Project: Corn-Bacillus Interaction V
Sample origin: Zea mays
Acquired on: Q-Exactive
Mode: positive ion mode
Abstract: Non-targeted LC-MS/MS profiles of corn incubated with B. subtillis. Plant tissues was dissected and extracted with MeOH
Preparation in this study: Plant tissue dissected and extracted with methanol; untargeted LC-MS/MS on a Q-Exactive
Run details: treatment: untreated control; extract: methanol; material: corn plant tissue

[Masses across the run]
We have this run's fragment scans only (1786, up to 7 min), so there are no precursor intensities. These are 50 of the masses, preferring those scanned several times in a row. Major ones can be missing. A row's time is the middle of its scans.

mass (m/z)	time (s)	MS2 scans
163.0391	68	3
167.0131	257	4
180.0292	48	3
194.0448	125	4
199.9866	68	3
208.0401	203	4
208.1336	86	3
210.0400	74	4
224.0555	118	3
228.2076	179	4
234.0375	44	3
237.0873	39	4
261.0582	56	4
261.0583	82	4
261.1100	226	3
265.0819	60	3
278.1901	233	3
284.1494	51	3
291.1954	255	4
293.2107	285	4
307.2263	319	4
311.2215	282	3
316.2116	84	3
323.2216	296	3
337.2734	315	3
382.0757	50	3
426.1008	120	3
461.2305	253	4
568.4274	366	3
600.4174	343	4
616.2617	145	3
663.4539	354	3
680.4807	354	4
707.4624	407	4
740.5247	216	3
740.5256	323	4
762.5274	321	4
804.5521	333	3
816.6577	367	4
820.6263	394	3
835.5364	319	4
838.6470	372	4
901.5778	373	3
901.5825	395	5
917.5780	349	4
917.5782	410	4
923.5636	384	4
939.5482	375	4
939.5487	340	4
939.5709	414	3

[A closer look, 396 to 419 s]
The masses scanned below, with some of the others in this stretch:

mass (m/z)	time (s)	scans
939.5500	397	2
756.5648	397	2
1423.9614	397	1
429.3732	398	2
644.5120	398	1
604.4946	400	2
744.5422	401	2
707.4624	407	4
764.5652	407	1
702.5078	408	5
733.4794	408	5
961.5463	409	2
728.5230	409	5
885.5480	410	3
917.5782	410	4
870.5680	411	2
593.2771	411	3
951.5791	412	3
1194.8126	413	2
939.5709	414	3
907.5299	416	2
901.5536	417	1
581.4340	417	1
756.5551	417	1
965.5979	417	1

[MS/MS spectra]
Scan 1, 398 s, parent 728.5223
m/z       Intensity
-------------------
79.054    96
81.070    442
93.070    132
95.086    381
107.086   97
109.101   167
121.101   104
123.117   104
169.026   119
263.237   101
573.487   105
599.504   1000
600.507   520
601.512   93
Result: [M+NH4]+ of C40H71O8P; probably CCCCCC=CCC=CCCCCCCCC(=O)OCC(COP(=O)(O)OC)OC(=O)CCCCCCCC=CCC=CCCCCC or a near isomer. (p = 0.72).
Annotated peaks: 79.054 C6H7+; 81.070 C6H9+; 93.070 C7H9+; 95.086 C7H11+; 107.086 C8H11+; 109.101 C8H13+; 121.101 C9H13+; 123.117 C9H15+; 169.026 C4H10O5P+; 263.237 C18H31O+; 573.487 C37H65O4+ (loss of C3H10NO4P); 599.504 C39H67O4+

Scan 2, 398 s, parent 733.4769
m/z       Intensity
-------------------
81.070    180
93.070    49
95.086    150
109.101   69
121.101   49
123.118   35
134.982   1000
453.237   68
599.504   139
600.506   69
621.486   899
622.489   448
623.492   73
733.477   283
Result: Tentatively CCCCCC=CCC=CCCCCCCCC(=O)OCC(COP(=O)(O)OC)OC(=O)CCCCCCCC=CCC=CCCCCC or a related isomer (C40H71O8P, [M+Na]+). (p = 0.61).
Annotated peaks: 81.070 C6H9+; 93.070 C7H9+; 95.086 C7H11+; 109.101 C8H13+; 121.101 C9H13+; 134.982 CH5NaO4P+; 453.237 C22H39NaO6P+; 733.477 C40H71NaO8P+ precursor

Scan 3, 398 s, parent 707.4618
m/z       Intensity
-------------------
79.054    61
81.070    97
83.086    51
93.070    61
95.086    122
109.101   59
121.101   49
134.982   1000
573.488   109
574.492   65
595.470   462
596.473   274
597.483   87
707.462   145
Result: Ion formula probably C38H69NaO8P+. A better scan would help confirm this. (p = 0.78).
Structure candidates for C38H69O8P [M+Na]+, most likely first: CCC=CCC=CCC=CCCCCCCCC(=O)OC(COC(=O)CCCCCCCCCCCCCCC)COP(=O)(O)OC 0.12; CCCC=CCC=CCCCCCCCC(=O)OC(COC(=O)CCCCCCCC=CCCCCCCCC)COP(=O)(O)OC 0.04; CCC=CCC=CCC=CCCCCCCCCCC(=O)OC(COC(=O)CCCCCCCCCCCCC)COP(=O)(O)OC 0.04; none of these 0.80
Annotated peaks: 79.054 C6H7+; 81.070 C6H9+; 83.086 C6H11+; 93.070 C7H9+; 95.086 C7H11+; 109.101 C8H13+; 121.101 C9H13+; 134.982 CH5NaO4P+; 597.483 C37H66NaO4+ (loss of CH3O4P); 707.462 C38H69NaO8P+ precursor

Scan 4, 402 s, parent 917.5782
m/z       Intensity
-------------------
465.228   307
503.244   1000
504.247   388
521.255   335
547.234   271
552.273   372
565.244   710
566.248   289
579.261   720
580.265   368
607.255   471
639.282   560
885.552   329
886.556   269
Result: Ion formula probably C56H77N4O7+. (p = 0.54).
Structure candidates for C56H76N4O7 [M+H]+, most likely first: C=Cc1c(C)c2cc3nc(c4c5nc(cc6[nH]c(cc1[nH]2)c(C)c6CC)C(C)=C5C(=O)OC4(OC)C(=O)OC)C(CCC(=O)OCC=C(C)CCCC(C)CCCC(C)CCCC(C)C)C3C 0.27; C=Cc1c2[nH]c(c1C)C=C1N=C(C(=C(O)C(=O)OC)C3=NC(=CC4=NC(=C2)C(C)=C4CC)C(C)=C3C(=O)OC)C(CCC(=O)OCC=C(C)CCCC(C)CCCC(C)CCCC(C)C)C1C 0.04; none of these 0.69
Annotated peaks: 547.234 C33H31N4O4+; 565.244 C33H33N4O5+; 579.261 C34H35N4O5+; 580.265 C34H36N4O5+•; 607.255 C35H35N4O6+; 639.282 C36H39N4O7+; 885.552 C55H73N4O6+ (loss of CH4O); 886.556 C55H74N4O6+•

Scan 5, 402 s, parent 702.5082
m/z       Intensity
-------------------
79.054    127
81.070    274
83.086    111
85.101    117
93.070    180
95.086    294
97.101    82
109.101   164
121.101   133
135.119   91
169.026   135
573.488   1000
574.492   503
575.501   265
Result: Ion formula probably C38H73NO8P+. (p = 0.68).
Structure candidates for C38H69O8P [M+NH4]+, most likely first: CCC=CCC=CCC=CCCCCCCCC(=O)OC(COC(=O)CCCCCCCCCCCCCCC)COP(=O)(O)OC 0.13; none of these 0.87
Annotated peaks: 79.054 C6H7+; 81.070 C6H9+; 83.086 C6H11+; 85.101 C6H13+; 93.070 C7H9+; 95.086 C7H11+; 97.101 C7H13+; 109.101 C8H13+; 121.101 C9H13+; 169.026 C4H10O5P+; 573.488 C37H65O4+; 575.501 C37H67O4+ (loss of CH6NO4P)

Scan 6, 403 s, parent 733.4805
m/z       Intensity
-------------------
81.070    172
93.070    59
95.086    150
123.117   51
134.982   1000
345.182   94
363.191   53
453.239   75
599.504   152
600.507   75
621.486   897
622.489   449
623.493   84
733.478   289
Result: Tentatively CCCCCC=CCC=CCCCCCCCC(=O)OCC(COP(=O)(O)OC)OC(=O)CCCCCCCC=CCC=CCCCCC or a related isomer (C40H71O8P, [M+Na]+). (p = 0.61).
Annotated peaks: 81.070 C6H9+; 93.070 C7H9+; 95.086 C7H11+; 123.117 C9H15+; 134.982 CH5NaO4P+; 733.478 C40H71NaO8P+ precursor

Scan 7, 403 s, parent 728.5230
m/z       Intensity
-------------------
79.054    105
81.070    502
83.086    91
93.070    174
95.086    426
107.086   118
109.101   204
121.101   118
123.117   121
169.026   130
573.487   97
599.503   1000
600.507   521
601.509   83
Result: [M+NH4]+ of C40H71O8P; probably CCCCCC=CCC=CCCCCCCCC(=O)OCC(COP(=O)(O)OC)OC(=O)CCCCCCCC=CCC=CCCCCC or a near isomer. (p = 0.72).
Annotated peaks: 79.054 C6H7+; 81.070 C6H9+; 83.086 C6H11+; 93.070 C7H9+; 95.086 C7H11+; 107.086 C8H11+; 109.101 C8H13+; 121.101 C9H13+; 123.117 C9H15+; 169.026 C4H10O5P+; 573.487 C37H65O4+ (loss of C3H10NO4P); 599.503 C39H67O4+

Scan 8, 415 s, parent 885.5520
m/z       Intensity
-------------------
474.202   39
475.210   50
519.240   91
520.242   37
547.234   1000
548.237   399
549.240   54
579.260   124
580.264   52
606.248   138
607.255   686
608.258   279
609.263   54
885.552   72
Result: Ion C55H73N4O6+, likely [M+H]+ of C55H72N4O6; structure open. (p = 0.89). Class: Tetrapyrroles and derivatives.
Annotated peaks: 519.240 C32H31N4O3+; 547.234 C33H31N4O4+; 579.260 C34H35N4O5+; 606.248 C35H34N4O6+•; 607.255 C35H35N4O6+; 885.552 C55H73N4O6+ precursor

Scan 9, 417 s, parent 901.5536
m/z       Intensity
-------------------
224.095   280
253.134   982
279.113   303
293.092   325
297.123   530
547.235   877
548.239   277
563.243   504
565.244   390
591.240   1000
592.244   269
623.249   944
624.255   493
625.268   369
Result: Ion formula probably C55H73N4O7+. A better scan would help confirm this. (p = 0.72).
Structure candidates for C55H72N4O7 [M+H]+, most likely first: C=CC1=C(C)C2=NC1=CC1=NC(=C(CC)C1=CO)C=c1[nH]c3c(c1C)C(=O)C(O)(C(=O)OC)C=3C1=NC(=C2)C(C)C1CCC(=O)OCC=C(C)CCCC(C)CCCC(C)CCCC(C)C 0.16; none of these 0.84
Annotated peaks: 224.095 C14H12N2O+•; 253.134 C16H17N2O+; 279.113 C17H15N2O2+; 293.092 C17H13N2O3+; 297.123 C17H17N2O3+; 547.235 C33H31N4O4+; 563.243 C36H35O6+; 565.244 C33H33N4O5+; 591.240 C37H35O7+; 623.249 C35H35N4O7+; 624.255 C35H36N4O7+•; 625.268 C35H37N4O7+

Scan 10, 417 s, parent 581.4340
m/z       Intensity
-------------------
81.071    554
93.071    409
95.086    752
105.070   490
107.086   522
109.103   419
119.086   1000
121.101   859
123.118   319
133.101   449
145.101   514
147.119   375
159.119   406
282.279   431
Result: Ion C41H57O2+, likely [M+H]+ of C41H56O2; structure open. (p = 0.71).
Annotated peaks: 81.071 C6H9+; 93.071 C7H9+; 95.086 C7H11+; 105.070 C8H9+; 107.086 C8H11+; 119.086 C9H11+; 121.101 C9H13+; 133.101 C10H13+; 145.101 C11H13+

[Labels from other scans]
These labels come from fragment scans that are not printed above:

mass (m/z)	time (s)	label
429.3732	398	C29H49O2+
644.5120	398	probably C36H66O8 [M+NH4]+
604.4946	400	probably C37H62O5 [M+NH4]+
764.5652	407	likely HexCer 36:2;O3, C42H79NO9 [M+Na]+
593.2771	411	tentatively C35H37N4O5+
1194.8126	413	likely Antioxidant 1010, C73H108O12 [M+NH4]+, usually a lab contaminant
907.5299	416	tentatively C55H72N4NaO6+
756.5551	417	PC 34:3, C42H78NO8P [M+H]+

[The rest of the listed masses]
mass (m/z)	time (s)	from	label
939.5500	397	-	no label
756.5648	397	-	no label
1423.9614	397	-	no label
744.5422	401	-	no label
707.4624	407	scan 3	tentatively C38H69NaO8P+
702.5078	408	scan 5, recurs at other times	tentatively C38H73NO8P+ (perhaps background, or a peak's tail)
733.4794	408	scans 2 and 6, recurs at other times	tentatively CCCCCC=CCC=CCCCCCCCC(=O)OCC(COP(=O)(O)OC)OC(=O)CCCCCCCC=CCC=CCCCCC or an isomer, C40H71O8P [M+Na]+ (perhaps background, or a peak's tail)
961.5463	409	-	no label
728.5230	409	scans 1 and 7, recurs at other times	likely CCCCCC=CCC=CCCCCCCCC(=O)OCC(COP(=O)(O)OC)OC(=O)CCCCCCCC=CCC=CCCCCC or an isomer, C40H71O8P [M+NH4]+ (perhaps background, or a peak's tail)
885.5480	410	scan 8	probably C55H72N4O6 [M+H]+
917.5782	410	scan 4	tentatively C56H77N4O7+
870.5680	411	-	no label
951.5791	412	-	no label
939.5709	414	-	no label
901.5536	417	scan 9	tentatively C55H73N4O7+
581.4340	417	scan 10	probably C41H56O2 [M+H]+
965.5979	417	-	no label